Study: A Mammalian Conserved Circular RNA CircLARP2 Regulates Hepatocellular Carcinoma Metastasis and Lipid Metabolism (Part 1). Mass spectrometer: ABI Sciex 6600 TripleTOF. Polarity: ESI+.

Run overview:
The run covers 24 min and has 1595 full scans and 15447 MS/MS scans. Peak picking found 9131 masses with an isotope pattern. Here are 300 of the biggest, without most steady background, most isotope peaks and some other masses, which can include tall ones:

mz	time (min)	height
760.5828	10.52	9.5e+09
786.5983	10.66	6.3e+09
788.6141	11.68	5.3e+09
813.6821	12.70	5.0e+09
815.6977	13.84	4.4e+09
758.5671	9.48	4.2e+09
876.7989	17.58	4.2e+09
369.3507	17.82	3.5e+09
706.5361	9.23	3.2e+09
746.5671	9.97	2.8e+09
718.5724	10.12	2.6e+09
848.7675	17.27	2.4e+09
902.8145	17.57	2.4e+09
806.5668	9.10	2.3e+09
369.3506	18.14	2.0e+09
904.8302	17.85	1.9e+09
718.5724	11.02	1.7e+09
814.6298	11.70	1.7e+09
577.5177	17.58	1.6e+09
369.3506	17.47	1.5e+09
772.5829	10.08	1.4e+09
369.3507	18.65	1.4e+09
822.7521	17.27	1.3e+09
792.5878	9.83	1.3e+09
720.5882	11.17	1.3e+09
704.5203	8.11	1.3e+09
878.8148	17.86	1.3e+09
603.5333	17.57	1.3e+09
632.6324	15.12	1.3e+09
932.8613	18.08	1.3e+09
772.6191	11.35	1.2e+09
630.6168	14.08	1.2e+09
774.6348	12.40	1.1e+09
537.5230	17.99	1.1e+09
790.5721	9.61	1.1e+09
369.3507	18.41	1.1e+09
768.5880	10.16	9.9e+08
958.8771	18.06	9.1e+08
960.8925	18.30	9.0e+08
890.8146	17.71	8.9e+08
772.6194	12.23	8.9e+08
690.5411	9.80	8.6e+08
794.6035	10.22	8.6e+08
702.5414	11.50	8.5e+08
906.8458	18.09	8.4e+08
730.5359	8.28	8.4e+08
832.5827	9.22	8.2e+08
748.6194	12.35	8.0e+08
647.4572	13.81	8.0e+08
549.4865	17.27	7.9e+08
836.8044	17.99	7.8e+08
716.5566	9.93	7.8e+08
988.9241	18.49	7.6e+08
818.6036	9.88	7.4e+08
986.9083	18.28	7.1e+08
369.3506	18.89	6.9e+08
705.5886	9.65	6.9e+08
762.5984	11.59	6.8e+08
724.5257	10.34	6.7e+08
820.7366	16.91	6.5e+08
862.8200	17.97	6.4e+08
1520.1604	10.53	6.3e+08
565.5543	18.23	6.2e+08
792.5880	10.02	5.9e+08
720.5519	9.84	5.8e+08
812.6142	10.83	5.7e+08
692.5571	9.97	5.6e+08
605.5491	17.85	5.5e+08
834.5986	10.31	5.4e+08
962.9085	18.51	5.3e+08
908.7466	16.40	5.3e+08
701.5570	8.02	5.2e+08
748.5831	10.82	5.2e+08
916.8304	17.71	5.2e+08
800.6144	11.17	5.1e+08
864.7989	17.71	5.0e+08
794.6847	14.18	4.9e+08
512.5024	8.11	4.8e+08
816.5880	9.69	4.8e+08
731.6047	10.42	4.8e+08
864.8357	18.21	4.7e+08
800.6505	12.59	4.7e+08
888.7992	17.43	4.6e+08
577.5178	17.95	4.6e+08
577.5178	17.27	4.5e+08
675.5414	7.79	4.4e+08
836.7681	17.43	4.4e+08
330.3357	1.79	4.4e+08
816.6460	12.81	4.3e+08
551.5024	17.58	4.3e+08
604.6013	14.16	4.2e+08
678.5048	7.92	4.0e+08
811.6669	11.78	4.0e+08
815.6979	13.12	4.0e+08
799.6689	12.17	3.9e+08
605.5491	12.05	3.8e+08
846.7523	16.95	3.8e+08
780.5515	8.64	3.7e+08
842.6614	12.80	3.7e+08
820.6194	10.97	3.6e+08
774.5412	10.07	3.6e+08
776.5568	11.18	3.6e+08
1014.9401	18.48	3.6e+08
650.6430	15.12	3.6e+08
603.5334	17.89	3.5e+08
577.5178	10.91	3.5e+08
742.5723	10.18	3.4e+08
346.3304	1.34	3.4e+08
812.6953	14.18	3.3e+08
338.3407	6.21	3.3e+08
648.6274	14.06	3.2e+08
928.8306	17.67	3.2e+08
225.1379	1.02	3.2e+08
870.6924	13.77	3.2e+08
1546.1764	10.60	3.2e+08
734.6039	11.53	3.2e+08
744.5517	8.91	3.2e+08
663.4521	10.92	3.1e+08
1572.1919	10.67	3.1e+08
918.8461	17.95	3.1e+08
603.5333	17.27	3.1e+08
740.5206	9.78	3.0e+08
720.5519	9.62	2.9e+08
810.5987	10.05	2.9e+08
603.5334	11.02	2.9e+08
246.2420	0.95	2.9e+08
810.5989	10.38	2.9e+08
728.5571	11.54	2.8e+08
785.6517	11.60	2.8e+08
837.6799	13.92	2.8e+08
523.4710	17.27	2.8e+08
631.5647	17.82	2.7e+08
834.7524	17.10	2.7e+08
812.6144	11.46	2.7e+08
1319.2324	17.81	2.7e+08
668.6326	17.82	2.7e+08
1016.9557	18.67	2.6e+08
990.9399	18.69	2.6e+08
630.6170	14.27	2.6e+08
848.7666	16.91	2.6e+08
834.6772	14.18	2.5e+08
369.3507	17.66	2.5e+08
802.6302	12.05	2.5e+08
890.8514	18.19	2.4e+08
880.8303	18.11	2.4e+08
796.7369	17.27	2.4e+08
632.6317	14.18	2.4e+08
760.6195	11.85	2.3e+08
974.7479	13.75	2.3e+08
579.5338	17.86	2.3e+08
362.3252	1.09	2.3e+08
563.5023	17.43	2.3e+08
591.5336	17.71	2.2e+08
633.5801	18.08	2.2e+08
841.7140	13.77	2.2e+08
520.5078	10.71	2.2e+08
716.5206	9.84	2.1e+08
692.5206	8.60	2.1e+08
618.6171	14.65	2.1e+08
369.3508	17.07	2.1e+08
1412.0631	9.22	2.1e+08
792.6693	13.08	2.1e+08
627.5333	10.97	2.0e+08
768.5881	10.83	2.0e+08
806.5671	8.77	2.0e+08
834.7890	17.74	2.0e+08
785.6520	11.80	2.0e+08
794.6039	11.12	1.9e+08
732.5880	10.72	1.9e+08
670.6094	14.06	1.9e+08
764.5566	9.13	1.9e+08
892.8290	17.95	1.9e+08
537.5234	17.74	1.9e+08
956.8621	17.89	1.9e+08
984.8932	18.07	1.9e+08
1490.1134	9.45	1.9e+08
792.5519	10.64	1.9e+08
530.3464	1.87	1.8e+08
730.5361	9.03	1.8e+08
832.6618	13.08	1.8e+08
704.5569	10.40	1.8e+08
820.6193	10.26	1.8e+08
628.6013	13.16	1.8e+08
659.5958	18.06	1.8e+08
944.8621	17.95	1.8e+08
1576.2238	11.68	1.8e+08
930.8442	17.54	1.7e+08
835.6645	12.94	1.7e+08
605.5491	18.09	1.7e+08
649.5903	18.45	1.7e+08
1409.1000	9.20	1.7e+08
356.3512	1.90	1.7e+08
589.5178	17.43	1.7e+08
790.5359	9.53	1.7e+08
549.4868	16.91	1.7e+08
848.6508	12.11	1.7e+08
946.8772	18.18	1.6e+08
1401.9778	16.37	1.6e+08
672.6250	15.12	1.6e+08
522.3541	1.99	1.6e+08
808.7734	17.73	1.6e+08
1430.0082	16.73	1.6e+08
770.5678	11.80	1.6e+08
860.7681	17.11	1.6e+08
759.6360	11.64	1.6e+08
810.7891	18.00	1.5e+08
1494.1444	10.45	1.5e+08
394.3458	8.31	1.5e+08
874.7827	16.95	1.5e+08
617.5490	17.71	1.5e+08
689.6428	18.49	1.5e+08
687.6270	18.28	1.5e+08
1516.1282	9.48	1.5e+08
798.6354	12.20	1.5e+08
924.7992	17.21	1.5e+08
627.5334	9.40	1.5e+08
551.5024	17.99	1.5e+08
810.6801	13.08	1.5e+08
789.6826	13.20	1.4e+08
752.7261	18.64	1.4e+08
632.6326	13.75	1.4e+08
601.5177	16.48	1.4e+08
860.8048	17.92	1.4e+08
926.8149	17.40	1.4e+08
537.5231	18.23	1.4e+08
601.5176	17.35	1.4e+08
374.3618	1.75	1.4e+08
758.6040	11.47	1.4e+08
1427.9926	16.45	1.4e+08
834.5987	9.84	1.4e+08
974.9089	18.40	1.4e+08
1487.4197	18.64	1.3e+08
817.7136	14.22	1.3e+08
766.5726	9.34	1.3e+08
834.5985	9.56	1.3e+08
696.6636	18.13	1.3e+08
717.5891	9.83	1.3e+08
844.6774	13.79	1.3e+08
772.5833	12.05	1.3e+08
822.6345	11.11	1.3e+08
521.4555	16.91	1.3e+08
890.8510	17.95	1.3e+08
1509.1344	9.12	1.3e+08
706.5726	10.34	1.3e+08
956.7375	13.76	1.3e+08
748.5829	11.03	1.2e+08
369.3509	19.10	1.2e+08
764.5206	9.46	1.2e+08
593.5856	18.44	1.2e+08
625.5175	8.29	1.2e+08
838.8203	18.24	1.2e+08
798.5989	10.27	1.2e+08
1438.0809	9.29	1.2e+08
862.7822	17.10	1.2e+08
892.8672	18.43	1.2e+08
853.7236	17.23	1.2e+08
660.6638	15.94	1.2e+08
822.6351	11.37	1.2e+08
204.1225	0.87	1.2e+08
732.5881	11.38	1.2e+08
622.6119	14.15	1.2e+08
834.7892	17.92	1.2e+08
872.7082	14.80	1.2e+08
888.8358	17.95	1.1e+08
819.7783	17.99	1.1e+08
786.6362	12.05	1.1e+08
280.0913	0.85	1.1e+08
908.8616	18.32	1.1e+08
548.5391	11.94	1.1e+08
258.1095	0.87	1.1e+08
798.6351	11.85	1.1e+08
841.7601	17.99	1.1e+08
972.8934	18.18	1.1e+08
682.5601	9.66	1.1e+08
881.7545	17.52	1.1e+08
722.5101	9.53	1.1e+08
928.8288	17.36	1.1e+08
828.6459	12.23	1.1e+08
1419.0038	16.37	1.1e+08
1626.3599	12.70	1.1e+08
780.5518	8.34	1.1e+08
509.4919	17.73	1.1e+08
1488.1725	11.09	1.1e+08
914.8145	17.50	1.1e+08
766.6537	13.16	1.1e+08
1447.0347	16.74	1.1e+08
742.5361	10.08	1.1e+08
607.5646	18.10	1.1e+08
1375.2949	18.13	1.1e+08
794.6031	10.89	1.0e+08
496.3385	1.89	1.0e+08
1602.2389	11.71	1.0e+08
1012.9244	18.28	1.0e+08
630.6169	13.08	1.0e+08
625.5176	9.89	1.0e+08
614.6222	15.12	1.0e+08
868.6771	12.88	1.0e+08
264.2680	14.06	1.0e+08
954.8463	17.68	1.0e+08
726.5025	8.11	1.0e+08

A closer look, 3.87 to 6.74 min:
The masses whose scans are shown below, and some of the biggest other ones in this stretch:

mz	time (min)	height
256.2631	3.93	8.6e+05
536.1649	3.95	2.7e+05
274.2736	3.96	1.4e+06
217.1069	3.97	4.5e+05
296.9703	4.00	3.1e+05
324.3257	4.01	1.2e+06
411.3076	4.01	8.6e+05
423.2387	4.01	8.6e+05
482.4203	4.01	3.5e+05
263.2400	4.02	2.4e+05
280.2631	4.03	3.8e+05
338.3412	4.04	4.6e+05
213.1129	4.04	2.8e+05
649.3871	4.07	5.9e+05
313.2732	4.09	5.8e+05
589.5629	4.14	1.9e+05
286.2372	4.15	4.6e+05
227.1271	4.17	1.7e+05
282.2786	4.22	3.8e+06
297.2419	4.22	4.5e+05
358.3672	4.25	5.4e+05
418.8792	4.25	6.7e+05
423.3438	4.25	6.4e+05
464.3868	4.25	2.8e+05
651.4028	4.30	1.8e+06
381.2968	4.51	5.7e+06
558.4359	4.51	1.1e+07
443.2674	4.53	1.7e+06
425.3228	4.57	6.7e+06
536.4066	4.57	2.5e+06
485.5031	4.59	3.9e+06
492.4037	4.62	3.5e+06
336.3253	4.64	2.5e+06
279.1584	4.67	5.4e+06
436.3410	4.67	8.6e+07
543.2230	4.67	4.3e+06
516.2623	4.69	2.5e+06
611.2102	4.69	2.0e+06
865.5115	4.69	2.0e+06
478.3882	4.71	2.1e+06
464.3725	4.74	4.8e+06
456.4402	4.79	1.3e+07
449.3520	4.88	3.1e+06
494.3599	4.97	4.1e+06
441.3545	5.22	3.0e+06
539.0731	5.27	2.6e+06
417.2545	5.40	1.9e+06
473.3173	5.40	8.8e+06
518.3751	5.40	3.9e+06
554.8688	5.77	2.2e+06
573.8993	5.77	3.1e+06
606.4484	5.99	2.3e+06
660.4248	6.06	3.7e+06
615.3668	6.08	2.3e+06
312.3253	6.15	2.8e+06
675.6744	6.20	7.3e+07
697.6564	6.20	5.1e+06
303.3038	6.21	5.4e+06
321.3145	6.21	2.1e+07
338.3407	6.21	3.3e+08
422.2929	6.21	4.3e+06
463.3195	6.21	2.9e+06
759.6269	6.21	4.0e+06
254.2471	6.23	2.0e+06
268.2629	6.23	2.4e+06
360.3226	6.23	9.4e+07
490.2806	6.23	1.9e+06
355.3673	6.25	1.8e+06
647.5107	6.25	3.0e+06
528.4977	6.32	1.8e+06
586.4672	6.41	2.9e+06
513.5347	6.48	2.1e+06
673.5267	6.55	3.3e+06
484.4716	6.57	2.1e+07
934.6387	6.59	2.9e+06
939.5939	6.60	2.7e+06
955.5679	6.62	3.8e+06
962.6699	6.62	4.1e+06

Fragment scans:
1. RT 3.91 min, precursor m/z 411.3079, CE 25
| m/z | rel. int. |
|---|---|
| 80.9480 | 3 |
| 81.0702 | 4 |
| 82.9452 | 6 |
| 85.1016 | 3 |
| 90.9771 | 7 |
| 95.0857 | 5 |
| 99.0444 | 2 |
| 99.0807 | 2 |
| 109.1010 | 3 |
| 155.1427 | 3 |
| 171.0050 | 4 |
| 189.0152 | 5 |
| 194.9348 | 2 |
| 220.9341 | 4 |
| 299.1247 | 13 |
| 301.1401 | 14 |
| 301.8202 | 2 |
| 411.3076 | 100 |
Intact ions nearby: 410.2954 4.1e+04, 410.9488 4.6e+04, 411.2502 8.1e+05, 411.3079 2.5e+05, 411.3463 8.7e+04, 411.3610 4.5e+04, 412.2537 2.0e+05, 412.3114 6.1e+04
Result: Low-mass fragments fit 155.1427 C10H19O+, 109.1010 C8H13+, 95.0857 C7H11+, 85.1016 C6H13+, 81.0702 C6H9+. No formula scored well. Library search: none. The spectrum may be mixed.

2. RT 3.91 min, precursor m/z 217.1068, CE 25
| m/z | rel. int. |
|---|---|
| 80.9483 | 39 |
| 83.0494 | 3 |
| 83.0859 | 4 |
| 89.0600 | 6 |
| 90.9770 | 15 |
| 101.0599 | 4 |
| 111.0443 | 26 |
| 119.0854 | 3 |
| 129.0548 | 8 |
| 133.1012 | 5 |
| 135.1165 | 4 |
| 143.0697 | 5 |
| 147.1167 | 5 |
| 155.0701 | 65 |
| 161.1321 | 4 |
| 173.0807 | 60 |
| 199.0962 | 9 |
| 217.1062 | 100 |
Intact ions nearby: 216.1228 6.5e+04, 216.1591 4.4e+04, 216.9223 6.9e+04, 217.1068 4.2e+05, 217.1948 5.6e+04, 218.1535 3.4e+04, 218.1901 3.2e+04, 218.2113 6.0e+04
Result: Precursor loses H2O to 199.0962. Assigned product ions: 199.0962 C10H15O4+, 173.0807 C8H13O4+, 155.0701 C8H11O3+, 111.0443 C6H7O2+. C10H17O5+; most likely C10H16O5 as [M+H]+. No structure assigned.
Structure candidates, most likely first: Lactone G (AA-DEG), O=C1CCCCC(=O)OCCOCCO1 as [M+H]+ (0.29); bis(2-hydroxyethyl) hexanedioate, O=C(CCCCC(=O)OCCO)OCCO as [M+H-H2O]+ (0.05); not listed (0.66)

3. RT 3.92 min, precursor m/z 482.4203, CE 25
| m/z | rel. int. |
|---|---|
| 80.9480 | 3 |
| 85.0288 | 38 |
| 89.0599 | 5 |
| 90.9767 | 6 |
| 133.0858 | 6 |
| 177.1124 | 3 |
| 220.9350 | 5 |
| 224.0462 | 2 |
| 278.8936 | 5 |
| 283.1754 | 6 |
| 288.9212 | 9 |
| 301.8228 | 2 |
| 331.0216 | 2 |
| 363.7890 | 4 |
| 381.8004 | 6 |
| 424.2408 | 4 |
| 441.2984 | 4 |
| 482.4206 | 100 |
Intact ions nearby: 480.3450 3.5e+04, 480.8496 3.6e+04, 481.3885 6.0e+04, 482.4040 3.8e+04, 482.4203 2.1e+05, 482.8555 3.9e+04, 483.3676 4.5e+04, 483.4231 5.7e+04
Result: Best ion formula, uncertain: C29H56NO4+.

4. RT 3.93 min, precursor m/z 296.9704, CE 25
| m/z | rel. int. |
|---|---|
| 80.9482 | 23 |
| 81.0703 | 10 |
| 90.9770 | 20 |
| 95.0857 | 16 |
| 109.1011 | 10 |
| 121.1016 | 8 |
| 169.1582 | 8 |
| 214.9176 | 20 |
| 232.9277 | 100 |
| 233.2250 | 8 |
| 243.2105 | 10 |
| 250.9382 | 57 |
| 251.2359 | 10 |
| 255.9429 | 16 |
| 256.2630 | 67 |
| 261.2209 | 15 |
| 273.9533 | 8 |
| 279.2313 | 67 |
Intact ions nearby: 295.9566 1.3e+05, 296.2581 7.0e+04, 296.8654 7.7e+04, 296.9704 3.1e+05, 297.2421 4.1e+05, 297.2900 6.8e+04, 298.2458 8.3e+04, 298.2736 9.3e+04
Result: Low-mass fragments fit 95.0857 C7H11+, 81.0703 C6H9+. No formula scored well. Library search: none. The spectrum may be mixed.

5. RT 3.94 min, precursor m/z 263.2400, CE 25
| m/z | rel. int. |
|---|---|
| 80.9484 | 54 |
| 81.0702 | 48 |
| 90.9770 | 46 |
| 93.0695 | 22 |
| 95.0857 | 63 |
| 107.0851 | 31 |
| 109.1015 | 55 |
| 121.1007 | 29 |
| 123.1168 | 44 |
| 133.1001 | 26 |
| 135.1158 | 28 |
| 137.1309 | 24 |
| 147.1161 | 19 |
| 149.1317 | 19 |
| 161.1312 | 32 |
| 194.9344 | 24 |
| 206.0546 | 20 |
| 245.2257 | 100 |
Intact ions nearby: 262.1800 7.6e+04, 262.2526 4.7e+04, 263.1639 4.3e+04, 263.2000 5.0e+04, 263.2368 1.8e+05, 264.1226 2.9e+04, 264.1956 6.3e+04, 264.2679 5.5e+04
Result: No formula scored well. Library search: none.

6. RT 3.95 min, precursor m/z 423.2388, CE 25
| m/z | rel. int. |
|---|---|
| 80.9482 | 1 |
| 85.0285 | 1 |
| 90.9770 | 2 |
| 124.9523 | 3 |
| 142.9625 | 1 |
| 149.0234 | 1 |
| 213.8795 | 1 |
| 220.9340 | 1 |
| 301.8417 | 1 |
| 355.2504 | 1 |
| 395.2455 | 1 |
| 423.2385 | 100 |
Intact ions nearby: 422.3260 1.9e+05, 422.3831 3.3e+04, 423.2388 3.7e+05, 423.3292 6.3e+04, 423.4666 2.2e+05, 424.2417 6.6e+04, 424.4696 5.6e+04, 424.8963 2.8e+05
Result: Precursor loses CO to 395.2455. Low-mass fragments fit 85.0285 C4H5O2+. No formula scored well. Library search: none.

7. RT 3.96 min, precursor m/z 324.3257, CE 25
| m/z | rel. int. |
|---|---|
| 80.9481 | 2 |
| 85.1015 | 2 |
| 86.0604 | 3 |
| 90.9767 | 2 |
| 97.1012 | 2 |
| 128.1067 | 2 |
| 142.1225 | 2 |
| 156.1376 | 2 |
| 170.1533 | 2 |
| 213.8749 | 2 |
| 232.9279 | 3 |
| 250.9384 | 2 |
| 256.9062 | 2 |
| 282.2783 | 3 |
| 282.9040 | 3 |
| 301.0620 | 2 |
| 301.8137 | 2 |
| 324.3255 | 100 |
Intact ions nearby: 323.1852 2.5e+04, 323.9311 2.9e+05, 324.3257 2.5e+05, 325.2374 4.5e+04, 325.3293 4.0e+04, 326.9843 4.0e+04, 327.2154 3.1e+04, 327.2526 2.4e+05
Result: C21H42NO+; most likely C21H41NO as [M+H]+. No structure assigned. Likely class: Fatty Acyls. The spectrum may be mixed.
Structure candidates for C21H41NO [M+H]+, most likely first: N-propyloctadec-9-enamide, CCCCCCCCC=CCCCCCCCC(=O)NCCC (0.29); not listed (0.71)

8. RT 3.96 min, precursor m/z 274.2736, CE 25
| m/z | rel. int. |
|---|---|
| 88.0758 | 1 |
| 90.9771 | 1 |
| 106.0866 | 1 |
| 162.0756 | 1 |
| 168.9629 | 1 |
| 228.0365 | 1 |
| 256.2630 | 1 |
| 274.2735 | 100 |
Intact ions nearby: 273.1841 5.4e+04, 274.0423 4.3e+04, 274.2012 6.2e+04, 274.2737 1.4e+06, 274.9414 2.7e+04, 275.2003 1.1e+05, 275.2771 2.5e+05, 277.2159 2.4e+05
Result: Precursor loses H2O to 256.2630. Assigned ions: 256.2630 C16H34NO+, 106.0866 C4H12NO2+. The ion is C16H36NO2+.

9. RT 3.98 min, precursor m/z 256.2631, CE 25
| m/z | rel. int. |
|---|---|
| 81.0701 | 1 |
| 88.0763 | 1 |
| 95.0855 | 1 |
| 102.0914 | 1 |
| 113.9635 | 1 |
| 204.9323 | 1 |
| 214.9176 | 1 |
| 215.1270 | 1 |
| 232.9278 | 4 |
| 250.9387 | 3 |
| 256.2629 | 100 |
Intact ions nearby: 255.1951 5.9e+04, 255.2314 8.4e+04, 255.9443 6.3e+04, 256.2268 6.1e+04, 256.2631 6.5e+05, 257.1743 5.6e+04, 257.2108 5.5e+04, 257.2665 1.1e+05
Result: Best ion formula, uncertain: C16H34NO+. This spectrum alone may not be enough to confirm it.

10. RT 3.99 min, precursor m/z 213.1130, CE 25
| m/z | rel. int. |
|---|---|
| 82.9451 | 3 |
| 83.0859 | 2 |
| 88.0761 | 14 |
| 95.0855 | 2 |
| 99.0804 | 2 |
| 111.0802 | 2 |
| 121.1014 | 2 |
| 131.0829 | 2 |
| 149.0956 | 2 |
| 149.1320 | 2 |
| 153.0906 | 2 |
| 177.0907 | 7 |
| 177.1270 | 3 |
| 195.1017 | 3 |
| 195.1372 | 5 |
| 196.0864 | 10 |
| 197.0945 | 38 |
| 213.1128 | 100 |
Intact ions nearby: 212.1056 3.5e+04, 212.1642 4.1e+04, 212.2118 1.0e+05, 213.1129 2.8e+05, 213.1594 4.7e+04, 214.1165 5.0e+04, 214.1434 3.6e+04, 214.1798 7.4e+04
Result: Precursor loses NH3 to 196.0864. C12H13N4+; most likely C12H12N4 as [M+H]+. No structure assigned.
Structure candidates for C12H12N4 [M+H]+, most likely first: carbazole-3,6,9-triamine, Nc1ccc2c(c1)c1cc(N)ccc1n2N (0.13); carbazole-2,7,9-triamine, Nc1ccc2c3ccc(N)cc3n(N)c2c1 (0.10); 5,10-dihydrophenazine-2,8-diamine, Nc1ccc2c(c1)Nc1cc(N)ccc1N2 (0.05); biphenylene-2,3,6,7-tetramine, Nc1cc2c(cc1N)-c1cc(N)c(N)cc1-2 (0.05); not listed (0.67)

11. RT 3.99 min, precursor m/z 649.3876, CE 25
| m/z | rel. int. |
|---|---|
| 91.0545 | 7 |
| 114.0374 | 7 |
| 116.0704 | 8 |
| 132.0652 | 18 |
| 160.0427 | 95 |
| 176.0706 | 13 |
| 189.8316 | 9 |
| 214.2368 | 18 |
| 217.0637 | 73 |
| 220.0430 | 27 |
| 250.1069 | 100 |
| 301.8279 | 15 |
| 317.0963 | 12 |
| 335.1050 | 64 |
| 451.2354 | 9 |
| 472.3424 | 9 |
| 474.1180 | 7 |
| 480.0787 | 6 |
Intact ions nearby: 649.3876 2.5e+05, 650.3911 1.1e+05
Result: Low-mass fragments fit 132.0652 C5H10NO3+, 116.0704 C5H10NO2+, 91.0545 C7H7+. No formula scored well. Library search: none.

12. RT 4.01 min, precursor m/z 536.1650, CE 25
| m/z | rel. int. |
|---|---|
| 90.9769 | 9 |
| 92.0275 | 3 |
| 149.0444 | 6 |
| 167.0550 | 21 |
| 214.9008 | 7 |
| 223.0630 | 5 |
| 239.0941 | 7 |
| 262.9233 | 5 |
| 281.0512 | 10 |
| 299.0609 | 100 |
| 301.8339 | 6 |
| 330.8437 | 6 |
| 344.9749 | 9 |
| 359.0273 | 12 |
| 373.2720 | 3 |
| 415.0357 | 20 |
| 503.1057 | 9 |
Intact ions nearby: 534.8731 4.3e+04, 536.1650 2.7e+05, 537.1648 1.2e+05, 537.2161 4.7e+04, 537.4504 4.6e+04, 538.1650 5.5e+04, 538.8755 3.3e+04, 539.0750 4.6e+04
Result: Likely siloxane background ion.

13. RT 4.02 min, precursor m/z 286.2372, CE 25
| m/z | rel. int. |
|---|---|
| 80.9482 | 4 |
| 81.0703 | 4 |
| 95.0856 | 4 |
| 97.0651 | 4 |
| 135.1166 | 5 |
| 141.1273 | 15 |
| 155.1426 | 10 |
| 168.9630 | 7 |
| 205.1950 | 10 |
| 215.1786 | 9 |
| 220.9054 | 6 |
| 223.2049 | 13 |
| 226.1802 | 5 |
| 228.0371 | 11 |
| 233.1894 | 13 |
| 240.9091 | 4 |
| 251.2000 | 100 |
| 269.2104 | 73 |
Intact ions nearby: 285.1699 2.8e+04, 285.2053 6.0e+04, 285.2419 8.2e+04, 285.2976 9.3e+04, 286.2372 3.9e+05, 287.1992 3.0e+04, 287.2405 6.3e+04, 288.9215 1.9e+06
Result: Precursor loses NH3 to 269.2104, H2O + NH3 to 251.2000. Assigned product ions: 269.2104 C16H29O3+, 251.2000 C16H27O2+, 233.1894 C16H25O+, 141.1273 C9H17O+. C16H32NO3+; most likely C16H28O3 as [M+NH4]+. No structure assigned.

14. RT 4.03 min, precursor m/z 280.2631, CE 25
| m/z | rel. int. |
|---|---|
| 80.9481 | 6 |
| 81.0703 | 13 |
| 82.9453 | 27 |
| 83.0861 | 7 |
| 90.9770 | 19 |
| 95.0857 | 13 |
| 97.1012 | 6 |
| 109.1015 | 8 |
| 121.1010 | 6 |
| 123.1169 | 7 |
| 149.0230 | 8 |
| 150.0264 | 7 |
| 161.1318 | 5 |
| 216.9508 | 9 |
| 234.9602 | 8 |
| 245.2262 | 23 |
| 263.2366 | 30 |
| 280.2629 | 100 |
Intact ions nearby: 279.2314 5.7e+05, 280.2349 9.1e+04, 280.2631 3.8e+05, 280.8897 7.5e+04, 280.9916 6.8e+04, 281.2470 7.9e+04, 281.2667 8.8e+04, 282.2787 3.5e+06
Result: Precursor loses NH3 to 263.2366, H2O + NH3 to 245.2262. Fragments: 263.2366 C18H31O+, 245.2262 C18H29+, 95.0857 C7H11+. Tentatively the lipid FA 18:2 amide (C18H33NO, [M+H]+).

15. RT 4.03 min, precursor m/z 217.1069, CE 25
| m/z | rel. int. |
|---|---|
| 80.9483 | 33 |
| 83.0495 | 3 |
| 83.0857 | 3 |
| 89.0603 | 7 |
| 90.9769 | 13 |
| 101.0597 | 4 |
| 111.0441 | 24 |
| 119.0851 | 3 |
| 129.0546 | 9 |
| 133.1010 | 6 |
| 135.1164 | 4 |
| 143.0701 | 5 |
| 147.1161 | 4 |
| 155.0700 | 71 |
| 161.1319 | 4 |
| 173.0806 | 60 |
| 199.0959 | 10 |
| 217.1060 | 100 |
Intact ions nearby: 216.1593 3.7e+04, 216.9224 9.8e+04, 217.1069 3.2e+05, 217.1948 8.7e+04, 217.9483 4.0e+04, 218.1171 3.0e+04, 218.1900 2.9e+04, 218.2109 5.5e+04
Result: Precursor loses H2O to 199.0959. Assigned ions: 173.0806 C8H13O4+, 155.0700 C8H11O3+. C10H17O5+; most likely C10H16O5 as [M+H]+. No structure assigned.
Structure candidates, most likely first: Lactone G (AA-DEG), O=C1CCCCC(=O)OCCOCCO1 as [M+H]+ (0.29); bis(2-hydroxyethyl) hexanedioate, O=C(CCCCC(=O)OCCO)OCCO as [M+H-H2O]+ (0.05); not listed (0.66)

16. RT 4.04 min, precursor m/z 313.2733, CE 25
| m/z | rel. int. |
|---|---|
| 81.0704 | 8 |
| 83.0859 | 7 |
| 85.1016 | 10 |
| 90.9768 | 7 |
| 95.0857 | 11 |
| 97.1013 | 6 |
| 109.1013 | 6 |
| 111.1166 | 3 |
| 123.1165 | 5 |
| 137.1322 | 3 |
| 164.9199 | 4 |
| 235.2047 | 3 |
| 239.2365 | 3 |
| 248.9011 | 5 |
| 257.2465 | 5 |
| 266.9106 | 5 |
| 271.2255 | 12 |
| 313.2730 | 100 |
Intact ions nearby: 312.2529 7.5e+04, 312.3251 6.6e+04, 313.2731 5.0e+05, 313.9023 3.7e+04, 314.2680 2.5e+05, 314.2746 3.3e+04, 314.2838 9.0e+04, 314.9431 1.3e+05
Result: Fragments: 95.0857 C7H11+, 85.1016 C6H13+, 83.0859 C6H11+, 81.0704 C6H9+. The ion is C19H37O3+.

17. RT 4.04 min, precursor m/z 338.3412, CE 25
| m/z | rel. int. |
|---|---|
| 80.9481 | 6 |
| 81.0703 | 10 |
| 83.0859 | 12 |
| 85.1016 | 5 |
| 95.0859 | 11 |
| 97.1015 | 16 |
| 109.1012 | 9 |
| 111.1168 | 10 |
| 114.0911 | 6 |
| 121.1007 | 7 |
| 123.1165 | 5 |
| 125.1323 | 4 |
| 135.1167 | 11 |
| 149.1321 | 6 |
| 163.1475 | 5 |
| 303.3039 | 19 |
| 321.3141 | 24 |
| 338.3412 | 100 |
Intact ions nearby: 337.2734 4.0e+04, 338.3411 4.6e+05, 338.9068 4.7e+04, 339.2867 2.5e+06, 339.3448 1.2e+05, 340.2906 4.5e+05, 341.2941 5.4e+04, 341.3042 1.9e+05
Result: Precursor loses H2O + NH3 to 303.3039. Assigned product ions: 303.3039 C22H39+, 135.1167 C10H15+, 97.1015 C7H13+, 95.0859 C7H11+, 83.0859 C6H11+, 81.0703 C6H9+. The ion is C22H44NO+.

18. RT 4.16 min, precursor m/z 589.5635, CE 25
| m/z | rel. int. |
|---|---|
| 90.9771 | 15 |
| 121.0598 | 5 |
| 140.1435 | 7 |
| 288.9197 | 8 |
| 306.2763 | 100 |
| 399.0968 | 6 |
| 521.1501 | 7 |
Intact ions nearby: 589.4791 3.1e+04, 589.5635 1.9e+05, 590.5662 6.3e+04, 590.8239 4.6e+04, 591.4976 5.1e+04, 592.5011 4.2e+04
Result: The ion is C36H74N2NaO2+. Another ion of the same compound would help confirm this.

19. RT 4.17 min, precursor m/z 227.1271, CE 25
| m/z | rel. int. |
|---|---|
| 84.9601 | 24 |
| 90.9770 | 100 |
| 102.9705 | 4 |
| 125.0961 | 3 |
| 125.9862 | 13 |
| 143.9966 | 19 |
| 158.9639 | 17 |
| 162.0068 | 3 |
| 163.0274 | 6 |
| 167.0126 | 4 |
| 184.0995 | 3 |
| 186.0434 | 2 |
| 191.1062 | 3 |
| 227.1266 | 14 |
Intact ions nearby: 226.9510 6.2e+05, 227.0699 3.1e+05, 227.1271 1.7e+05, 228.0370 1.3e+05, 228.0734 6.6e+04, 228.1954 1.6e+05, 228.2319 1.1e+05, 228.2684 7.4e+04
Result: Best ion formula, uncertain: C12H19O4+. This spectrum alone may not be enough to confirm it. Much of the strong signal is not assigned to this ion. The spectrum may be mixed.

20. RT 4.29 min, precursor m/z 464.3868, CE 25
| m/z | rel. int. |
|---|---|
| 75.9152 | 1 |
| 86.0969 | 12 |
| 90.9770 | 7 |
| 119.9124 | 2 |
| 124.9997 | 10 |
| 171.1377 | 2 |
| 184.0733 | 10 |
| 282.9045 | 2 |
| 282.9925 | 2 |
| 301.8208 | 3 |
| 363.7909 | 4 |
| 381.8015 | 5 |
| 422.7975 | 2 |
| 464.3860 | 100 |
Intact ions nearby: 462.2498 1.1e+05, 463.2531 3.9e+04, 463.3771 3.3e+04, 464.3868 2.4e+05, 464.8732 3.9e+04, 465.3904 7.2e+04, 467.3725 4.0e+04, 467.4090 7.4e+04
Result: Low-mass fragments fit 171.1377 C10H19O2+, 86.0969 C5H12N+. No formula scored well. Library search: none.

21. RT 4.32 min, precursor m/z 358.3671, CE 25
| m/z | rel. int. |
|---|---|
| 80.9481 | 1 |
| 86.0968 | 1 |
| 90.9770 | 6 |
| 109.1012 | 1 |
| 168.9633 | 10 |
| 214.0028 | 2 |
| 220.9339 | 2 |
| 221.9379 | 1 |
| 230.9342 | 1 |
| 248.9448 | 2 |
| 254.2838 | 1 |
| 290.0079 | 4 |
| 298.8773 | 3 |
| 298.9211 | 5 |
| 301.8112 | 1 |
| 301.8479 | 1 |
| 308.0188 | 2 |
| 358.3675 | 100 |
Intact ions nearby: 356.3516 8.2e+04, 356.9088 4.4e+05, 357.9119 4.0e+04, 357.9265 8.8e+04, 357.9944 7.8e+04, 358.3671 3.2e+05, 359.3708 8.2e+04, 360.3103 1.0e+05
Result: Best ion formula, uncertain: C22H48NO2+. This spectrum alone may not be enough to confirm it.

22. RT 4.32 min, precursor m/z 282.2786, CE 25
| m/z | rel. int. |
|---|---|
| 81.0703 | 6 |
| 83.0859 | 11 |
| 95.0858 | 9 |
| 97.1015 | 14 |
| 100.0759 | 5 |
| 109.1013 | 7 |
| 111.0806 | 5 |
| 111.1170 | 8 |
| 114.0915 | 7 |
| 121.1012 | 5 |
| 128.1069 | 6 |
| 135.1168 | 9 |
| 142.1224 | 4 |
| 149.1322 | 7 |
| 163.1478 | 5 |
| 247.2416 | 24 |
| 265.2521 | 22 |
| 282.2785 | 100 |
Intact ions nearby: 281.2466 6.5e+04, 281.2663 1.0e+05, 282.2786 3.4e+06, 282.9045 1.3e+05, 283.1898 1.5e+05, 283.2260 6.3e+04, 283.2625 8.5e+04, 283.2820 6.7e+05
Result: Precursor loses NH3 to 265.2521, H2O + NH3 to 247.2416. Assigned product ions: 265.2521 C18H33O+, 247.2416 C18H31+. Tentatively the lipid FA 18:1 amide (C18H35NO, [M+H]+).

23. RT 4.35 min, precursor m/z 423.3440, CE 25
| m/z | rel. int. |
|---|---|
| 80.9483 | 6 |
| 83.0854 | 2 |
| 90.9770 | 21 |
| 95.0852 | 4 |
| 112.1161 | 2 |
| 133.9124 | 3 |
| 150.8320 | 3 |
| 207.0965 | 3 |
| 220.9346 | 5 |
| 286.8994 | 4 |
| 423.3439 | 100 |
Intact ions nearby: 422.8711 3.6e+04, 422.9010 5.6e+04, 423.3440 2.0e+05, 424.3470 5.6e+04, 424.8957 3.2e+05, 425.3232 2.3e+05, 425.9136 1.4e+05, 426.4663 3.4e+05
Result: Low-mass fragments fit 95.0852 C7H11+, 83.0854 C6H11+. No formula scored well. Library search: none.

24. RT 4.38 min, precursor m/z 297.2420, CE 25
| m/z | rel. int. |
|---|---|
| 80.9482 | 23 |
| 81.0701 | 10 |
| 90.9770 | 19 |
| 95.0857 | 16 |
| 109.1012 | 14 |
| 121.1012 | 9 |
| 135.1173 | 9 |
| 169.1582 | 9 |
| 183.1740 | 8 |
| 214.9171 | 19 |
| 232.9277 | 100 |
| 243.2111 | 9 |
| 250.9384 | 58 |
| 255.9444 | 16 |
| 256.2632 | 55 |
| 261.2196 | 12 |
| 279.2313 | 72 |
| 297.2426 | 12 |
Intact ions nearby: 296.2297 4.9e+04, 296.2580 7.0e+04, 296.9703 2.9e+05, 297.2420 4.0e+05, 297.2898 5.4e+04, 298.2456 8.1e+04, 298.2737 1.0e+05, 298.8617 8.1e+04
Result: Precursor loses H2O to 279.2313. Peaks explained: 279.2313 C18H31O2+, 95.0857 C7H11+. The ion is C18H33O3+. Much of the strong signal is not assigned to this ion. The spectrum may be mixed.

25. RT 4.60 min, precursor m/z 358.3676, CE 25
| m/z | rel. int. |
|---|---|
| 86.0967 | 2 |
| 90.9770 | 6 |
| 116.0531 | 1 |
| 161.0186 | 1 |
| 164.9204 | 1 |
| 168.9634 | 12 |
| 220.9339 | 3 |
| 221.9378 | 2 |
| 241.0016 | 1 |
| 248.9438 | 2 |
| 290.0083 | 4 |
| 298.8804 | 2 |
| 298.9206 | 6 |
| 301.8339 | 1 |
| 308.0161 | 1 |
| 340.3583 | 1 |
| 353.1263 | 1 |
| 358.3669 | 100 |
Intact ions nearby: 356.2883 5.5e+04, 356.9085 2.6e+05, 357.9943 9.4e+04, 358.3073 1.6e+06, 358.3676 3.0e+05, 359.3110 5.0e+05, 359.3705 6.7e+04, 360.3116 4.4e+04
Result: Low-mass fragments fit 86.0967 C5H12N+. No formula scored well. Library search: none. The spectrum may be mixed.

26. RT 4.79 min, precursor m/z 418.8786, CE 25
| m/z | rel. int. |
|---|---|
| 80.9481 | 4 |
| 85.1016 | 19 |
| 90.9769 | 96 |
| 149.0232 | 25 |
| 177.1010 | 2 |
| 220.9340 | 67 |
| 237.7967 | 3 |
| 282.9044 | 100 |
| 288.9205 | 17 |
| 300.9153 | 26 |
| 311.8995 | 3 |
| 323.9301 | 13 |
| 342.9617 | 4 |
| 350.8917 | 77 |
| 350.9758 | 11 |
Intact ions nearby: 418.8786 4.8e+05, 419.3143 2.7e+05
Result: Likely inorganic or metal-containing ion.

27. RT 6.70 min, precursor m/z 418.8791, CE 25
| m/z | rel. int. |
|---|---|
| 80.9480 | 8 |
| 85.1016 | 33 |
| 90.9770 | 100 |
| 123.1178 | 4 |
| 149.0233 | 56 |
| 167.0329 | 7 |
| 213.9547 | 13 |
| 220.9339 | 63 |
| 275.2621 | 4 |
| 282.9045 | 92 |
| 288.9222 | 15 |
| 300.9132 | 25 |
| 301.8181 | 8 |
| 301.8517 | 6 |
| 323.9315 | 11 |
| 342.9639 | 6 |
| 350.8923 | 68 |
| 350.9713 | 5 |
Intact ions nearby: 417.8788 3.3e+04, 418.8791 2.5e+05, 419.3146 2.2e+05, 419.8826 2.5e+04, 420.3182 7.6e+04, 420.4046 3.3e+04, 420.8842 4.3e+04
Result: Likely inorganic or metal-containing ion.

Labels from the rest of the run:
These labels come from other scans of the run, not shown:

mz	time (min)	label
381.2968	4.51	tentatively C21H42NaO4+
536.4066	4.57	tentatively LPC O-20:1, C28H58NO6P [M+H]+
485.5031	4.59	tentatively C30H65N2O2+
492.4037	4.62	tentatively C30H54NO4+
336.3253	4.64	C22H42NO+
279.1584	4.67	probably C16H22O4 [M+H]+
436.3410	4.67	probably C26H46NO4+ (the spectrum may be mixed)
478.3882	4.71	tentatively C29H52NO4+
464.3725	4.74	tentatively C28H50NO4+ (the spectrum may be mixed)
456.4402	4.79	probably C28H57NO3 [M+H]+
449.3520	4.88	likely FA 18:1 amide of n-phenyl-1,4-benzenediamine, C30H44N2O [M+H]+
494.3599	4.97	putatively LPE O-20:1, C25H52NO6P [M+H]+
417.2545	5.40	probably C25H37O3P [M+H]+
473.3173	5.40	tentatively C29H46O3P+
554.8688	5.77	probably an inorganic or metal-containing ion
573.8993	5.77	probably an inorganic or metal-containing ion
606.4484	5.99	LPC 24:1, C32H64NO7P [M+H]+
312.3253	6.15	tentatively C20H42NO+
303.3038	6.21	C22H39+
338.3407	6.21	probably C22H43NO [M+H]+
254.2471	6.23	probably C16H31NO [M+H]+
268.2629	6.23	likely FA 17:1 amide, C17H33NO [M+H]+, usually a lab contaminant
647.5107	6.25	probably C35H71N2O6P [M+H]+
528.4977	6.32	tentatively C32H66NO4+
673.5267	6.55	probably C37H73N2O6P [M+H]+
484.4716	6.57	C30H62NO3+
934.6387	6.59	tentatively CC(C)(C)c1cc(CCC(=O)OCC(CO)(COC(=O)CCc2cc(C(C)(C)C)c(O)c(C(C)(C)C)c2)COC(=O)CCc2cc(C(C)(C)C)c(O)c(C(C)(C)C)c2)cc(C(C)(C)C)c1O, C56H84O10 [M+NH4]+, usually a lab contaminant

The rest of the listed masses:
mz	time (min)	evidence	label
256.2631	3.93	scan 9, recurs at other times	tentatively C16H34NO+ (perhaps background, or a peak's tail)
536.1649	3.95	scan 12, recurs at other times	probably a siloxane background ion (perhaps background, or a peak's tail)
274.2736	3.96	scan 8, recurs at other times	probably C16H36NO2+ (perhaps background, or a peak's tail)
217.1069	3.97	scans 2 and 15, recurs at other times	probably C10H16O5 [M+H]+ (perhaps background, or a peak's tail)
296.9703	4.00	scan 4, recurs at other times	unknown (perhaps background, or a peak's tail)
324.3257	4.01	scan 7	probably C21H41NO [M+H]+ (the spectrum may be mixed)
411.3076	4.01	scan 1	unknown
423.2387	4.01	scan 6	unknown
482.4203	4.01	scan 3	tentatively C29H56NO4+
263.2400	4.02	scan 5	unknown
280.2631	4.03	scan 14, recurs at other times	tentatively FA 18:2 amide, C18H33NO [M+H]+ (perhaps background, or a peak's tail)
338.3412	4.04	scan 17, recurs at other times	C22H44NO+ (perhaps background, or a peak's tail)
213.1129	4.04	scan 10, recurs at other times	probably C12H12N4 [M+H]+ (perhaps background, or a peak's tail)
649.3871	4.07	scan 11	unknown
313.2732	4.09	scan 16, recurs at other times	C19H37O3+ (perhaps background, or a peak's tail)
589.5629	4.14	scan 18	probably C36H74N2NaO2+
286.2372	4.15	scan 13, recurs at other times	probably C16H28O3 [M+NH4]+ (perhaps background, or a peak's tail)
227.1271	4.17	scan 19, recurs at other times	tentatively C12H19O4+ (the spectrum may be mixed) (perhaps background, or a peak's tail)
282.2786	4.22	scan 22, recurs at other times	tentatively FA 18:1 amide, C18H35NO [M+H]+, usually a lab contaminant (perhaps background, or a peak's tail)
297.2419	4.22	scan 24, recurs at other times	probably C18H33O3+ (the spectrum may be mixed) (perhaps background, or a peak's tail)
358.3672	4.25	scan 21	tentatively C22H48NO2+
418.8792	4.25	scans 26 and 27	probably an inorganic or metal-containing ion
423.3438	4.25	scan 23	unknown
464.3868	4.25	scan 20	unknown
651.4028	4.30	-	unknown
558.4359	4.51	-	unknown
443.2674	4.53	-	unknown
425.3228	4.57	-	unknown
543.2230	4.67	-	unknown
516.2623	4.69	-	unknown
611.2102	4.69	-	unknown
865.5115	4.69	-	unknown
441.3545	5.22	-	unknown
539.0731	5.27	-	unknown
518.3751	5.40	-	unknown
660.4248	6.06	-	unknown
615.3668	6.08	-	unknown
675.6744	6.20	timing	probably [2M+H]+ of the molecule that gives 338.3407 (C22H43NO)
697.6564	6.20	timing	probably [2M+Na]+ of the molecule that gives 338.3407 (C22H43NO)
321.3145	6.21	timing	probably [M+H-NH3]+ of the molecule that gives 338.3407 (C22H43NO)
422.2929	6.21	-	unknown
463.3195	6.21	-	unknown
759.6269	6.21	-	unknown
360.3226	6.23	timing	probably [M+Na]+ of the molecule that gives 338.3407 (C22H43NO)
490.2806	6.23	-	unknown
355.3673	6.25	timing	probably [M+NH4]+ of the molecule that gives 338.3407 (C22H43NO)
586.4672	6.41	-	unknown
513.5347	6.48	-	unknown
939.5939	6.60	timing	probably [M+Na]+ of the molecule that gives 934.6387 (C56H84O10), usually a lab contaminant
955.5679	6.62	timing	probably [M+K]+ of the molecule that gives 934.6387 (C56H84O10), usually a lab contaminant
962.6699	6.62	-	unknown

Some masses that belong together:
- At 6.21 min, 6 masses probably come from one molecule, C22H43NO: 338.3407 [M+H]+, 360.3226 [M+Na]+, 355.3673 [M+NH4]+, 675.6744 [2M+H]+, 697.6564 [2M+Na]+ and 321.3145 [M+H-NH3]+.
- At 6.59 min, 3 masses probably come from one molecule, tentatively CC(C)(C)c1cc(CCC(=O)OCC(CO)(COC(=O)CCc2cc(C(C)(C)C)c(O)c(C(C)(C)C)c2)COC(=O)CCc2cc(C(C)(C)C)c(O)c(C(C)(C)C)c2)cc(C(C)(C)C)c1O (C56H84O10), usually a lab contaminant: 934.6387 [M+NH4]+, 939.5939 [M+Na]+ and 955.5679 [M+K]+.